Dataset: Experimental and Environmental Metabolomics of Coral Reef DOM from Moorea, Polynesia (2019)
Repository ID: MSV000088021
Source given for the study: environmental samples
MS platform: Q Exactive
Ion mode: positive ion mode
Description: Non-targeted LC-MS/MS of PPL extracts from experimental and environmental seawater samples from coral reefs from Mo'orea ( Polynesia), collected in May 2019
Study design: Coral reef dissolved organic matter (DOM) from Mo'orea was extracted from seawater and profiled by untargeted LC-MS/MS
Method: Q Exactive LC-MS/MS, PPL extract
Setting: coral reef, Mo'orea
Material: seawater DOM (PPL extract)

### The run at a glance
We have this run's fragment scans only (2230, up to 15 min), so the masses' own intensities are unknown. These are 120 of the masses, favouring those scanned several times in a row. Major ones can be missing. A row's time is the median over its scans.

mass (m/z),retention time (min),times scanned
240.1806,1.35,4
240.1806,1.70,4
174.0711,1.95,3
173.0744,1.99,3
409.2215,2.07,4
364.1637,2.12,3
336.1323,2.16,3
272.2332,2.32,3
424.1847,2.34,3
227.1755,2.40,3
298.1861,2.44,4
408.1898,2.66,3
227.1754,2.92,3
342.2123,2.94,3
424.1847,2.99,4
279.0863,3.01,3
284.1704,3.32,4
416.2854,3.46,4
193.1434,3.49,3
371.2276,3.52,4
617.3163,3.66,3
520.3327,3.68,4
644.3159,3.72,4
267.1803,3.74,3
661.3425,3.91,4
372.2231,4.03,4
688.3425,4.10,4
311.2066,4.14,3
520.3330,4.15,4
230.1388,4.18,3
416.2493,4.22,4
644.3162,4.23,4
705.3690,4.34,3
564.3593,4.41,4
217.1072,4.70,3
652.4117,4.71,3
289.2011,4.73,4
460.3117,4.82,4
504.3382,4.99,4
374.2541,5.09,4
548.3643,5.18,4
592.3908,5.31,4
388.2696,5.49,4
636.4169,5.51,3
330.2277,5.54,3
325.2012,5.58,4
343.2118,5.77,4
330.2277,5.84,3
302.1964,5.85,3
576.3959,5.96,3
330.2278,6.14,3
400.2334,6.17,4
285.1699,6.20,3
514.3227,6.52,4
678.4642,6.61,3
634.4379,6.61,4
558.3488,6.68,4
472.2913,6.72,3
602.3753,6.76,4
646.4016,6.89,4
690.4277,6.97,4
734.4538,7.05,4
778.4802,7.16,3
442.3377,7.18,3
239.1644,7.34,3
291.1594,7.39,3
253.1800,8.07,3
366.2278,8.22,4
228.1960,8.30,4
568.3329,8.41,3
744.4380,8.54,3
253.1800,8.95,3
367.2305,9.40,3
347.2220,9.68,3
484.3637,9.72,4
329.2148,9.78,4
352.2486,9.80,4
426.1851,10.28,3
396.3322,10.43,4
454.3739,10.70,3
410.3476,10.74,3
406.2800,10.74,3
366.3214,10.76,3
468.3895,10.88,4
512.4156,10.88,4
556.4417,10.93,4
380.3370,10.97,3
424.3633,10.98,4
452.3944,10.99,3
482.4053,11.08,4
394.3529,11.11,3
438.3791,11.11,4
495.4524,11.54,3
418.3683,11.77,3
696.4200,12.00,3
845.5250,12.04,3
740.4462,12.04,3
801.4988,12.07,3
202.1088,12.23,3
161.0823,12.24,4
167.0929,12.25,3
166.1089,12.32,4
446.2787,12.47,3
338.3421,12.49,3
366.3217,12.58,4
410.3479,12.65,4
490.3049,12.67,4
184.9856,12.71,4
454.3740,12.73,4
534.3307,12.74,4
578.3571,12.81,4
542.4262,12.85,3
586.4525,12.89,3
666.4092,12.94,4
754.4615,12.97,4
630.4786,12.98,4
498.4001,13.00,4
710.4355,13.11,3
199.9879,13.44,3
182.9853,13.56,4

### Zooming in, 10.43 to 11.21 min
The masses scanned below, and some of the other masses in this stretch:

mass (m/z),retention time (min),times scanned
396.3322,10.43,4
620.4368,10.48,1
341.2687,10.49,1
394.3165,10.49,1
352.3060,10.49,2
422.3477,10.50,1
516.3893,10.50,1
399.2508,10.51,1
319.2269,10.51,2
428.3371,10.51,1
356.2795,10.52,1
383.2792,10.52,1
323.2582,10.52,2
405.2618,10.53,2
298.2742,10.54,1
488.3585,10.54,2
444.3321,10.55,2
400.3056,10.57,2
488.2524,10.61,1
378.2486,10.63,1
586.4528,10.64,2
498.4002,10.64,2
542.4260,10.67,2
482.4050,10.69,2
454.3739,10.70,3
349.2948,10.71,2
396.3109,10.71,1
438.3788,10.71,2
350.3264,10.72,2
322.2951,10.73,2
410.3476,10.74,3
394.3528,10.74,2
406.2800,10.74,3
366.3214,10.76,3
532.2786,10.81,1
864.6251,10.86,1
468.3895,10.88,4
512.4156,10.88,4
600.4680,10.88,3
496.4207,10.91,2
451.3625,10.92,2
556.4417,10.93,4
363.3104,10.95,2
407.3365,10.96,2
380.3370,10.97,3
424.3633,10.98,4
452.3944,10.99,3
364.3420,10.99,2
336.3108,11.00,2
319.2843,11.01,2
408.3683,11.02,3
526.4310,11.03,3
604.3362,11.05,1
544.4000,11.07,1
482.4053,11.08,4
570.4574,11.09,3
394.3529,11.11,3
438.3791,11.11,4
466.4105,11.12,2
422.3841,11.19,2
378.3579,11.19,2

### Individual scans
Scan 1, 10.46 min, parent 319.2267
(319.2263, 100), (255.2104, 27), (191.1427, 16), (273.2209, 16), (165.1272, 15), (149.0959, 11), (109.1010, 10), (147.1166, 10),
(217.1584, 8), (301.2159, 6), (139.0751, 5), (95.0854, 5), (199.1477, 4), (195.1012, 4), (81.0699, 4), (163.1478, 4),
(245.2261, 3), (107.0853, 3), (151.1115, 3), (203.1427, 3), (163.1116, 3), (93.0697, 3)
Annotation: C20H31O3+; most likely C20H30O3 as [M+H]+. No structure assigned. Likely class: Prenol lipids.
Assigned peaks: 319.2263: precursor; 301.2159: C20H29O2+ (H2O lost); 273.2209: C19H29O+ (CH2O2 lost); 255.2104: C19H27+ (CH2O2 + H2O lost); 245.2261: C18H29+ (C2H2O3 lost); 217.1584: C15H21O+; 203.1427: C14H19O+; 199.1477: C15H19+; 195.1012: C11H15O3+; 191.1427: C13H19O+; 165.1272: C11H17O+; 163.1478: C12H19+; 163.1116: C11H15O+; 151.1115: C10H15O+; 149.0959: C10H13O+; 147.1166: C11H15+; 139.0751: C8H11O2+; 109.1010: C8H13+; 107.0853: C8H11+; 95.0854: C7H11+; 93.0697: C7H9+; 81.0699: C6H9+

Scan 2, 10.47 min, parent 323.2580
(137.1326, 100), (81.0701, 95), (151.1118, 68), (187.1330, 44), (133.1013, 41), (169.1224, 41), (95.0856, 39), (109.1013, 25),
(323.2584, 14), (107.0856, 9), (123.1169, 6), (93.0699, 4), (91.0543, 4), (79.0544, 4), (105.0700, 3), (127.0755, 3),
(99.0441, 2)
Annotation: Ion formula C20H35O3+; adduct and structure open. Likely class: Prenol lipids.
Assigned peaks: 323.2584: precursor; 187.1330: C10H19O3+; 169.1224: C10H17O2+; 151.1118: C10H15O+; 137.1326: C10H17+; 123.1169: C9H15+; 109.1013: C8H13+; 107.0856: C8H11+; 95.0856: C7H11+; 93.0699: C7H9+; 91.0543: C7H7+; 81.0701: C6H9+

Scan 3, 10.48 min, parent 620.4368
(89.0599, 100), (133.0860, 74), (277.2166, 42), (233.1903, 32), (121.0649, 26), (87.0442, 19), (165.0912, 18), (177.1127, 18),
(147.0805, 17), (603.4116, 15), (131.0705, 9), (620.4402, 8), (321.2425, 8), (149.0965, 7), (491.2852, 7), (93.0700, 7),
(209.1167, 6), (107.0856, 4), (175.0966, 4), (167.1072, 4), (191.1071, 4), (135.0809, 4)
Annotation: Level 3: related to the [M+NH4]+ ion of Nonoxynol-9, CCCCCCCCCc1ccc(OCCOCCOCCOCCOCCOCCOCCOCCOCCO)cc1, with -CH2 (-14.0157 Da). 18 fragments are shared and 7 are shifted. So [M+NH4]+ of C32H58O10. Most simply one CH2 fewer (demethylated form or lower homolog), position undetermined. Treat the relationship as a lead only.
Assigned peaks: 620.4402: precursor; 603.4116: C32H59O10+ (NH3 lost); 491.2852: C24H43O10+; 321.2425: C20H33O3+; 277.2166: C18H29O2+; 233.1903: C16H25O+; 209.1167: C12H17O3+; 191.1071: C12H15O2+; 177.1127: C8H17O4+; 175.0966: C8H15O4+; 165.0912: C10H13O2+; 149.0965: C10H13O+; 147.0805: C10H11O+; 135.0809: C9H11O+; 131.0705: C6H11O3+; 121.0649: C8H9O+; 93.0700: C7H9+; 89.0599: C4H9O2+; 87.0442: C4H7O2+

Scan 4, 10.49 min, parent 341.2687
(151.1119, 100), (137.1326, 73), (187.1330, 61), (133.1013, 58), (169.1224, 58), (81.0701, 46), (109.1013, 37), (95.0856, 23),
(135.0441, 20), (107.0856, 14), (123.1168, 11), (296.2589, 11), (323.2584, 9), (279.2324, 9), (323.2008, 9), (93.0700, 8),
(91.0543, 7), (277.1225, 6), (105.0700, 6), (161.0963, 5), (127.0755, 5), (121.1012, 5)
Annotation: Ion formula C20H37O4+; adduct and structure open.
Assigned peaks: 323.2584: C20H35O3+ (H2O lost); 279.2324: C18H31O2+ (C2H6O2 lost); 187.1330: C10H19O3+; 169.1224: C10H17O2+; 161.0963: C11H13O+; 151.1119: C10H15O+; 137.1326: C10H17+; 135.0441: C8H7O2+; 127.0755: C7H11O2+; 123.1168: C9H15+; 121.1012: C9H13+; 109.1013: C8H13+; 107.0856: C8H11+; 105.0700: C8H9+; 95.0856: C7H11+; 93.0700: C7H9+; 91.0543: C7H7+; 81.0701: C6H9+

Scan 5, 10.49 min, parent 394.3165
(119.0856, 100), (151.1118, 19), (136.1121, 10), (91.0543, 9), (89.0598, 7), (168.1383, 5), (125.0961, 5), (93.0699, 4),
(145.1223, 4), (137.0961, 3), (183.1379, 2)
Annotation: Ion formula probably C20H44NO6+. Another ion of the same compound would help confirm this.
Assigned peaks: 168.1383: C10H18NO+; 151.1118: C10H15O+; 145.1223: C8H17O2+; 136.1121: C9H14N+; 125.0961: C8H13O+; 119.0856: C9H11+; 93.0699: C7H9+; 91.0543: C7H7+; 89.0598: C4H9O2+

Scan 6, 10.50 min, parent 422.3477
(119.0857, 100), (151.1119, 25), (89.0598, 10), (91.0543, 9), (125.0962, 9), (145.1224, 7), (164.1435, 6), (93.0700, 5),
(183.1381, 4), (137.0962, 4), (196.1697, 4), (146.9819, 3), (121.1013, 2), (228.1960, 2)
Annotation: Ion formula C22H48NO6+; adduct and structure open. Another ion of the same compound would help confirm this.
Assigned peaks: 164.1435: C11H18N+; 151.1119: C10H15O+; 145.1224: C8H17O2+; 125.0962: C8H13O+; 119.0857: C9H11+; 93.0700: C7H9+; 91.0543: C7H7+

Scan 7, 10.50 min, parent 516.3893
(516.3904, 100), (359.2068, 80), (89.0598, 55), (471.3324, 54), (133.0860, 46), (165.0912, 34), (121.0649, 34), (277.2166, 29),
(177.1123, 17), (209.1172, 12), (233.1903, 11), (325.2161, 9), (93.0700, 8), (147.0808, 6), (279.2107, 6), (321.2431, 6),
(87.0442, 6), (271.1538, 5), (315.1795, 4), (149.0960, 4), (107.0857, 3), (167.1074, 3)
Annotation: C28H54NO7+; most likely C28H50O7 as [M+NH4]+. No structure assigned.
Assigned peaks: 516.3904: precursor; 471.3324: C26H47O7+ (C2H7N lost); 359.2068: C18H31O7+; 315.1795: C16H27O6+; 279.2107: C21H27+; 277.2166: C18H29O2+; 271.1538: C14H23O5+; 233.1903: C16H25O+; 209.1172: C12H17O3+; 167.1074: C10H15O2+; 165.0912: C10H13O2+; 149.0960: C10H13O+; 147.0808: C10H11O+; 121.0649: C8H9O+; 107.0857: C8H11+; 93.0700: C7H9+; 87.0442: C4H7O2+

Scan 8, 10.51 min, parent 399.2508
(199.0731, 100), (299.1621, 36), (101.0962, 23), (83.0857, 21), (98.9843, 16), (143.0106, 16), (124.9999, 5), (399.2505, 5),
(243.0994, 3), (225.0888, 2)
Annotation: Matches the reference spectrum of Tri(butoxyethyl)phosphate. Formula C18H39O7P, ion [M+H]+, structure CCCCOCCOP(=O)(OCCOCCCC)OCCOCCCC. Compound class: Organic phosphoric acids and derivatives.
Assigned peaks: 399.2505: precursor; 299.1621: C12H28O6P+ (*OP(=O)(OCCOCCCC)OCCOCCCC); 243.0994: C8H20O6P+; 225.0888: C8H18O5P+; 199.0731: C6H16O5P+; 143.0106: C2H8O5P+; 124.9999: C2H6O4P+; 101.0962: C6H13O+ (*CCOCCCC); 98.9843: H4O4P+; 83.0857: C6H11+

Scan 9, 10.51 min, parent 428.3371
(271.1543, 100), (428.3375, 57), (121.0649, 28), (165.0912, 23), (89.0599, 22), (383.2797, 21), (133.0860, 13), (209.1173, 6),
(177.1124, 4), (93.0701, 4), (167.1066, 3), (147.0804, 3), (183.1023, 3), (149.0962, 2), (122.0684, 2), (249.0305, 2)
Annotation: C24H46NO5+; most likely C24H42O5 as [M+NH4]+. No structure assigned. Likely class: Benzene and substituted derivatives.
Assigned peaks: 428.3375: precursor; 383.2797: C22H39O5+ (C2H7N lost); 271.1543: C14H23O5+; 209.1173: C12H17O3+; 165.0912: C10H13O2+; 121.0649: C8H9O+

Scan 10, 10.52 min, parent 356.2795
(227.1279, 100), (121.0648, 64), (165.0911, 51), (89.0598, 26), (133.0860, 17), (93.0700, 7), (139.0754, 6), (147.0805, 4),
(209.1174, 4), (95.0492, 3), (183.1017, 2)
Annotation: Ion formula C20H38NO4+; adduct and structure open. Likely class: Benzene and substituted derivatives.
Assigned peaks: 227.1279: C12H19O4+; 165.0911: C10H13O2+; 139.0754: C8H11O2+; 121.0648: C8H9O+; 93.0700: C7H9+

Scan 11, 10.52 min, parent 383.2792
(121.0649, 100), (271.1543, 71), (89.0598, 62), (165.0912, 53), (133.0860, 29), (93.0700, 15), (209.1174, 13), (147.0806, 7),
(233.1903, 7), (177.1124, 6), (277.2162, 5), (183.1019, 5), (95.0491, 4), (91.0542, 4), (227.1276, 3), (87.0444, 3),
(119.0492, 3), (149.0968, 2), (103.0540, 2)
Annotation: Ion formula C22H39O5+; adduct and structure open. Likely class: Benzene and substituted derivatives. Possibly formed in the source.
Assigned peaks: 277.2162: C18H29O2+; 271.1543: C14H23O5+; 233.1903: C16H25O+; 209.1174: C12H17O3+; 183.1019: C10H15O3+; 165.0912: C10H13O2+; 147.0806: C10H11O+; 121.0649: C8H9O+; 93.0700: C7H9+

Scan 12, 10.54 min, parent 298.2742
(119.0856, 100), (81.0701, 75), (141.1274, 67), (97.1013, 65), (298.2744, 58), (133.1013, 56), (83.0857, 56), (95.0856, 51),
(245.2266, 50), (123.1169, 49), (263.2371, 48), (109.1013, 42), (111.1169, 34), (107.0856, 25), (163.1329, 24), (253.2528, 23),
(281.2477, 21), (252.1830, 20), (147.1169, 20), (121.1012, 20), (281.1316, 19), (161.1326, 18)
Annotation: Ion formula C18H36NO2+; adduct and structure open. Likely class: Fatty Acyls.
Assigned peaks: 298.2744: precursor; 281.2477: C18H33O2+ (NH3 lost); 263.2371: C18H31O+ (H2O + NH3 lost); 253.2528: C17H33O+ (CH3NO lost); 245.2266: C18H29+ (2 H2O + NH3 lost); 161.1326: C12H17+; 147.1169: C11H15+; 141.1274: C9H17O+; 123.1169: C9H15+; 121.1012: C9H13+; 119.0856: C9H11+; 111.1169: C8H15+; 109.1013: C8H13+; 107.0856: C8H11+; 97.1013: C7H13+; 95.0856: C7H11+; 83.0857: C6H11+; 81.0701: C6H9+

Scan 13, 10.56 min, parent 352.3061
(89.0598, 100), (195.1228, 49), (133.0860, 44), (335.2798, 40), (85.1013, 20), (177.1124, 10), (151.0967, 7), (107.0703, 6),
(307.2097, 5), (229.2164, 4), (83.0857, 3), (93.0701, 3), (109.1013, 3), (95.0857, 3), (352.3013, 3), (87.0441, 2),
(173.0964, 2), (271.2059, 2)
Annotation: C18H42NO5+; most likely C18H38O5 as [M+NH4]+. No structure assigned. Likely class: Organooxygen compounds.
Possible structures for C18H38O5 [M+NH4]+ (probability): 2-[2-[2-(2-decoxyethoxy)ethoxy]ethoxy]ethanol, CCCCCCCCCCOCCOCCOCCOCCO, p=37%; 2-[2-[2-[2-(8-methylnonoxy)ethoxy]ethoxy]ethoxy]ethanol, CC(C)CCCCCCCOCCOCCOCCOCCO, p=5%; something else, p=58%
Assigned peaks: 335.2798: C18H39O5+ (NH3 lost); 195.1228: C8H19O5+; 151.0967: C6H15O4+; 107.0703: C4H11O3+; 85.1013: C6H13+

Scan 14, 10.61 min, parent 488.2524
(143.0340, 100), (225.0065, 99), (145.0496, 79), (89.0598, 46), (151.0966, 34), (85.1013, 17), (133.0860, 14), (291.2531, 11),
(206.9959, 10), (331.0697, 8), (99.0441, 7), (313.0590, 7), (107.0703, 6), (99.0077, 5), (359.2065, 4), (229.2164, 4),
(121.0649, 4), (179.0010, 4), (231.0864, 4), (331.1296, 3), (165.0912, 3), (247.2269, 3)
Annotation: C20H42NO10S+; most likely C20H38O10S as [M+NH4]+. No structure assigned. Likely class: Fatty Acyls.
Possible structures for C20H38O10S [M+NH4]+ (probability): CCCCCCCCCCOCCOCCOCCOC(=O)CC(C(=O)O)S(=O)(=O)O (in silico), p=8%; CCCCCCCCCCOCCOCCOCCOC(=O)C(CC(=O)O)S(=O)(=O)O (in silico), p=6%; something else, p=86%
Assigned peaks: 331.0697: C10H19O10S+; 291.2531: C16H35O4+; 225.0065: C6H9O7S+; 206.9959: C6H7O6S+; 151.0966: C6H15O4+; 145.0496: C6H9O4+; 143.0340: C6H7O4+; 107.0703: C4H11O3+; 99.0441: C5H7O2+; 99.0077: C4H3O3+; 89.0598: C4H9O2+; 85.1013: C6H13+

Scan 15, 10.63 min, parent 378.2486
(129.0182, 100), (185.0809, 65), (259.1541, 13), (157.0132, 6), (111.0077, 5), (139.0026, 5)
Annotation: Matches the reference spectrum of Tributyl citrate. Formula C18H32O7, ion [M+NH4]+, structure CCCCOC(=O)CC(O)(CC(=O)OCCCC)C(=O)OCCCC. Belongs to Organic acids and derivatives / Carboxylic acids and derivatives.
Assigned peaks: 259.1541: C13H23O5+; 185.0809: C9H13O4+; 157.0132: C6H5O5+; 129.0182: C5H5O4+; 111.0077: C5H3O3+

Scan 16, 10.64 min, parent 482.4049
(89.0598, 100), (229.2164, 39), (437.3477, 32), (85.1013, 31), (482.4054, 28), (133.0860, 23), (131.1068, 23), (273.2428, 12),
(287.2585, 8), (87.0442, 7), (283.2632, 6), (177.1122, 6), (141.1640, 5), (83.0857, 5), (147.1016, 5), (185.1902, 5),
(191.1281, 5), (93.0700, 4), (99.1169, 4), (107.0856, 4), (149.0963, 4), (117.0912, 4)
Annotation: C25H56NO7+; most likely C25H52O7 as [M+NH4]+. No structure assigned. Likely class: Organooxygen compounds.
Assigned peaks: 482.4054: precursor; 437.3477: C23H49O7+ (C2H7N lost); 229.2164: C14H29O2+; 191.1281: C9H19O4+; 185.1902: C12H25O+; 147.1016: C7H15O3+; 141.1640: C10H21+; 131.1068: C7H15O2+; 107.0856: C8H11+; 99.1169: C7H15+; 93.0700: C7H9+; 87.0442: C4H7O2+; 85.1013: C6H13+; 83.0857: C6H11+

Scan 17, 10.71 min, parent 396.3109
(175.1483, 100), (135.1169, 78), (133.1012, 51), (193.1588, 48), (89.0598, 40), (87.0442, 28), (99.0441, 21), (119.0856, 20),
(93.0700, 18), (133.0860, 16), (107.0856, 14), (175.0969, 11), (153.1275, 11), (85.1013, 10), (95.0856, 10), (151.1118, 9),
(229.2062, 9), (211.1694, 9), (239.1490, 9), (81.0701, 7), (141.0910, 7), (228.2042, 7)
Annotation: C23H42NO4+; most likely C23H38O4 as [M+NH4]+. No structure assigned.
Assigned peaks: 211.1694: C13H23O2+; 193.1588: C13H21O+; 175.1483: C13H19+; 175.0969: C8H15O4+; 153.1275: C10H17O+; 151.1118: C10H15O+; 141.0910: C8H13O2+; 135.1169: C10H15+; 119.0856: C9H11+; 107.0856: C8H11+; 99.0441: C5H7O2+; 95.0856: C7H11+; 93.0700: C7H9+; 87.0442: C4H7O2+; 85.1013: C6H13+; 81.0701: C6H9+

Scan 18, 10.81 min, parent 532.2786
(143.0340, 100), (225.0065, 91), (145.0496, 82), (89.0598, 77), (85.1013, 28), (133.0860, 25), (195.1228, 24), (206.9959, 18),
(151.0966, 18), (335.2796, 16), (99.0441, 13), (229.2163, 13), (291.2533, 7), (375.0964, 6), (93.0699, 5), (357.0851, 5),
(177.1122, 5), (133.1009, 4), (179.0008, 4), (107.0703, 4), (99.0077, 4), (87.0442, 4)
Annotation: C22H46NO11S+; most likely C22H42O11S as [M+NH4]+. No structure assigned. Likely class: Fatty Acyls.
Assigned peaks: 375.0964: C12H23O11S+; 335.2796: C18H39O5+; 291.2533: C16H35O4+; 229.2163: C14H29O2+; 225.0065: C6H9O7S+; 206.9959: C6H7O6S+; 195.1228: C8H19O5+; 179.0008: C5H7O5S+; 177.1122: C8H17O4+; 151.0966: C6H15O4+; 145.0496: C6H9O4+; 143.0340: C6H7O4+; 107.0703: C4H11O3+; 99.0441: C5H7O2+; 99.0077: C4H3O3+; 93.0699: C7H9+; 89.0598: C4H9O2+; 85.1013: C6H13+

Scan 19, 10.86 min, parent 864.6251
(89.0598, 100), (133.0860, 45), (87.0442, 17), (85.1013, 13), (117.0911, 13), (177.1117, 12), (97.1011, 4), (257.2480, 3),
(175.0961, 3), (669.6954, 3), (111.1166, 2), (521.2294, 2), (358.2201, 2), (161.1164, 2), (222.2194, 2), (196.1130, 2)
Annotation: C42H90NO16+; most likely C42H86O16 as [M+NH4]+. No structure assigned. Likely class: Organooxygen compounds.
Assigned peaks: 177.1117: C8H17O4+; 117.0911: C6H13O2+; 89.0598: C4H9O2+; 87.0442: C4H7O2+; 85.1013: C6H13+

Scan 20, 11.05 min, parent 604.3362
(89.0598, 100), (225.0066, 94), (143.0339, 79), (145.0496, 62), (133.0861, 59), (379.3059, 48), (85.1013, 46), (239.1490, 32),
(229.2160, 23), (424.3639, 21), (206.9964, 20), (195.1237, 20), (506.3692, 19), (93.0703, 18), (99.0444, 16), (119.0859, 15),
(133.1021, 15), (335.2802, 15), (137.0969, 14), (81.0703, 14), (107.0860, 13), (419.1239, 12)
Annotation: Fragments with one fitting formula: 145.0496 C6H9O4+, 143.0339 C6H7O4+, 119.0859 C9H11+, 107.0860 C8H11+, 99.0444 C5H7O2+, 93.0703 C7H9+, 89.0598 C4H9O2+, 85.1013 C6H13+, 81.0703 C6H9+.

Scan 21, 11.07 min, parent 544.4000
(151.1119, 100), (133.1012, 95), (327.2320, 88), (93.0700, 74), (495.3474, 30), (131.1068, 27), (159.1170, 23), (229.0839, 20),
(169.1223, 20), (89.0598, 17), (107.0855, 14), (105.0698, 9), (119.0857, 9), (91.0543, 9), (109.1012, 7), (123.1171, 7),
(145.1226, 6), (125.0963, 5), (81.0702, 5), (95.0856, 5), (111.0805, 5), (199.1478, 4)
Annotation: Ion formula C33H54NO5+; adduct and structure open.
Assigned peaks: 495.3474: C32H47O4+; 327.2320: C22H31O2+; 199.1478: C15H19+; 169.1223: C10H17O2+; 159.1170: C12H15+; 151.1119: C10H15O+; 145.1226: C8H17O2+; 131.1068: C7H15O2+; 125.0963: C8H13O+; 123.1171: C9H15+; 119.0857: C9H11+; 111.0805: C7H11O+; 109.1012: C8H13+; 107.0855: C8H11+; 105.0698: C8H9+; 95.0856: C7H11+; 93.0700: C7H9+; 91.0543: C7H7+; 81.0702: C6H9+

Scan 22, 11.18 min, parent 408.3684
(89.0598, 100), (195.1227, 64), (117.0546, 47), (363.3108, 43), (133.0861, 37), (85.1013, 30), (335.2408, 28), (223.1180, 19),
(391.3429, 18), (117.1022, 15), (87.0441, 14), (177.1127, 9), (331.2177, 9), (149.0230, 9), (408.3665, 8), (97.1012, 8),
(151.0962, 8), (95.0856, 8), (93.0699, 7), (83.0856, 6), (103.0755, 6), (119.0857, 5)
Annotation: C22H50NO5+; most likely C22H46O5 as [M+NH4]+. No structure assigned. Likely class: Organooxygen compounds.
Possible structures for C22H46O5 [M+NH4]+ (probability): 2-[2-[2-(2-tetradecoxyethoxy)ethoxy]ethoxy]ethanol, CCCCCCCCCCCCCCOCCOCCOCCOCCO, p=49%; something else, p=51%
Assigned peaks: 408.3665: precursor; 391.3429: C22H47O5+ (NH3 lost); 363.3108: C20H43O5+ (C2H7N lost); 195.1227: C8H19O5+; 151.0962: C6H15O4+; 119.0857: C9H11+; 117.0546: C5H9O3+; 103.0755: C5H11O2+; 97.1012: C7H13+; 95.0856: C7H11+; 93.0699: C7H9+; 87.0441: C4H7O2+; 85.1013: C6H13+; 83.0856: C6H11+

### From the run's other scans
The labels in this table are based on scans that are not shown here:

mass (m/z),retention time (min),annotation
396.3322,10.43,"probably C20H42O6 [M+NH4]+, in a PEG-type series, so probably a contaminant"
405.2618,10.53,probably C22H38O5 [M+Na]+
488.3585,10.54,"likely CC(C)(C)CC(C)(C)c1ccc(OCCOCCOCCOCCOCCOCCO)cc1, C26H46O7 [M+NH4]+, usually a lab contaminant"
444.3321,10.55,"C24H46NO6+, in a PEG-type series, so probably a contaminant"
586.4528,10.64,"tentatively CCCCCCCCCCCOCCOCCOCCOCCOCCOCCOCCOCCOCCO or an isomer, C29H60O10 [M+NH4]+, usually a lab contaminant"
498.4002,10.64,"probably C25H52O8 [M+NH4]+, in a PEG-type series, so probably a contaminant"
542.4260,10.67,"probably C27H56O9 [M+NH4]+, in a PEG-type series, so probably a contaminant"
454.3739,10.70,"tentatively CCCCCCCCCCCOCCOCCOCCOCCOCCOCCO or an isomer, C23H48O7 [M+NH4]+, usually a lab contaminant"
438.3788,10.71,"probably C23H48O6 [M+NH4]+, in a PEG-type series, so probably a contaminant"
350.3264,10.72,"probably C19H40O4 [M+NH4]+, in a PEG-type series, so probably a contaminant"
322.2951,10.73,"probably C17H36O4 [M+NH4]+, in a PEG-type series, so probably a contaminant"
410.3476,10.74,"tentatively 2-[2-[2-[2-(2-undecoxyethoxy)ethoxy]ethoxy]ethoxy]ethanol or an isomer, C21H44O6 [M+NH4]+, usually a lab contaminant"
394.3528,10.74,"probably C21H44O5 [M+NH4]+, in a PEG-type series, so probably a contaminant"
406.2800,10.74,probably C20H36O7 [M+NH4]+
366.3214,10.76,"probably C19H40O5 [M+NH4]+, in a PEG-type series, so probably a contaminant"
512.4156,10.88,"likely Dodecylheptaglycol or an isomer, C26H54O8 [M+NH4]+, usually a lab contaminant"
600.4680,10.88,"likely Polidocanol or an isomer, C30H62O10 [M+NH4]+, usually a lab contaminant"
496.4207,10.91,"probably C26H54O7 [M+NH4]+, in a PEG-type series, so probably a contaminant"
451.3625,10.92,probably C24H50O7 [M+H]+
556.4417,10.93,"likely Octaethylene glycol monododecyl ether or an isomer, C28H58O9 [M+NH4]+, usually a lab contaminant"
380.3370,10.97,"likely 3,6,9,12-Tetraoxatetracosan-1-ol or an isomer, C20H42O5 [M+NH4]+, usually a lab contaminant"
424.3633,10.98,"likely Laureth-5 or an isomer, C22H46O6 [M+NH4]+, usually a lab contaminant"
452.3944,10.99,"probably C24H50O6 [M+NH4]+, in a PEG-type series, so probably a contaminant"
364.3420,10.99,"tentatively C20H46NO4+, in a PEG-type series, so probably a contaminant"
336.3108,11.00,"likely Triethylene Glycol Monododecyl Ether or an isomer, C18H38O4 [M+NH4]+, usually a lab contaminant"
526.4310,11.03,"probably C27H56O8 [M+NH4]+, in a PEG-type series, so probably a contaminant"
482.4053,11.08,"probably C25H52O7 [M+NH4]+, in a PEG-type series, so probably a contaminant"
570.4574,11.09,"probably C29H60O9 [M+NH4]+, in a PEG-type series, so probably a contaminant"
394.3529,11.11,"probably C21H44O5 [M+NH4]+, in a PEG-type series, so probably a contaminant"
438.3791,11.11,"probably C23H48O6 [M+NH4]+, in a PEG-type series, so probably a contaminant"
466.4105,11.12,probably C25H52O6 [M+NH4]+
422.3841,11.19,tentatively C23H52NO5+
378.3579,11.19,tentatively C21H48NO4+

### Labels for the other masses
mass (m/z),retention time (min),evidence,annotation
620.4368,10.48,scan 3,probably C32H58O10 [M+NH4]+
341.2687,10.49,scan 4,C20H37O4+
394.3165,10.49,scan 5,tentatively C20H44NO6+
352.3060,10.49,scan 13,"probably C18H38O5 [M+NH4]+, in a PEG-type series, so probably a contaminant"
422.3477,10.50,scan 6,probably C22H48NO6+
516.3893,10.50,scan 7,probably C28H50O7 [M+NH4]+
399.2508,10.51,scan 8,"putatively Tri(butoxyethyl)phosphate, C18H39O7P [M+H]+, usually a lab contaminant"
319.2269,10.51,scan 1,probably C20H30O3 [M+H]+
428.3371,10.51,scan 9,probably C24H42O5 [M+NH4]+
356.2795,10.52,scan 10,"C20H38NO4+, in a PEG-type series, so probably a contaminant"
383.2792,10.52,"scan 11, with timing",probably [M+H]+ of the molecule that gives 405.2618 (C22H38O5)
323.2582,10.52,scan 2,C20H35O3+
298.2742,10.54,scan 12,C18H36NO2+
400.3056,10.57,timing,probably [M+NH4]+ of the molecule that gives 405.2618 (C22H38O5)
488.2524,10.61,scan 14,probably C20H38O10S [M+NH4]+
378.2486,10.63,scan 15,"putatively Tributyl citrate, C18H32O7 [M+NH4]+, usually a lab contaminant"
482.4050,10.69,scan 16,"probably C25H52O7 [M+NH4]+, in a PEG-type series, so probably a contaminant"
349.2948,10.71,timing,"probably [M+H]+ of the molecule that gives 366.3214 (C19H40O5), in a PEG-type series, so probably a contaminant"
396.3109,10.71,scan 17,probably C23H38O4 [M+NH4]+
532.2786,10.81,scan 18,probably C22H42O11S [M+NH4]+
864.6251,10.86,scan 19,probably C42H86O16 [M+NH4]+
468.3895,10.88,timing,probably [M+NH4]+ of the molecule that gives 451.3625 (C24H50O7)
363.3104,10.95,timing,"probably [M+H]+ of the molecule that gives 380.3370 (likely 3,6,9,12-Tetraoxatetracosan-1-ol or an isomer), usually a lab contaminant"
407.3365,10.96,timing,"probably [M+H]+ of the molecule that gives 424.3633 (likely Laureth-5 or an isomer), usually a lab contaminant"
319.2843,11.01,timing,"probably [M+H]+ of the molecule that gives 336.3108 (likely Triethylene Glycol Monododecyl Ether or an isomer), usually a lab contaminant"
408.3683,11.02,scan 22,"probably C22H46O5 [M+NH4]+, in a PEG-type series, so probably a contaminant"
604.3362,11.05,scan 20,unassigned
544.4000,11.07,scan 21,C33H54NO5+

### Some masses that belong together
- At 10.53 min, 3 masses probably come from one molecule, C22H38O5: 405.2618 [M+Na]+, 383.2792 [M+H]+ and 400.3056 [M+NH4]+.
- At 10.76 min, 2 masses probably come from one molecule, C19H40O5, in a PEG-type series, so probably a contaminant: 366.3214 [M+NH4]+ and 349.2948 [M+H]+.
- At 10.92 min, 2 masses probably come from one molecule, C24H50O7: 451.3625 [M+H]+ and 468.3895 [M+NH4]+.
- At 10.97 min, 2 masses probably come from one molecule, likely 3,6,9,12-Tetraoxatetracosan-1-ol or an isomer (C20H42O5), usually a lab contaminant: 380.3370 [M+NH4]+ and 363.3104 [M+H]+.
- At 10.98 min, 2 masses probably come from one molecule, likely Laureth-5 or an isomer (C22H46O6), usually a lab contaminant: 424.3633 [M+NH4]+ and 407.3365 [M+H]+.
- At 11.00 min, 2 masses probably come from one molecule, likely Triethylene Glycol Monododecyl Ether or an isomer (C18H38O4), usually a lab contaminant: 336.3108 [M+NH4]+ and 319.2843 [M+H]+.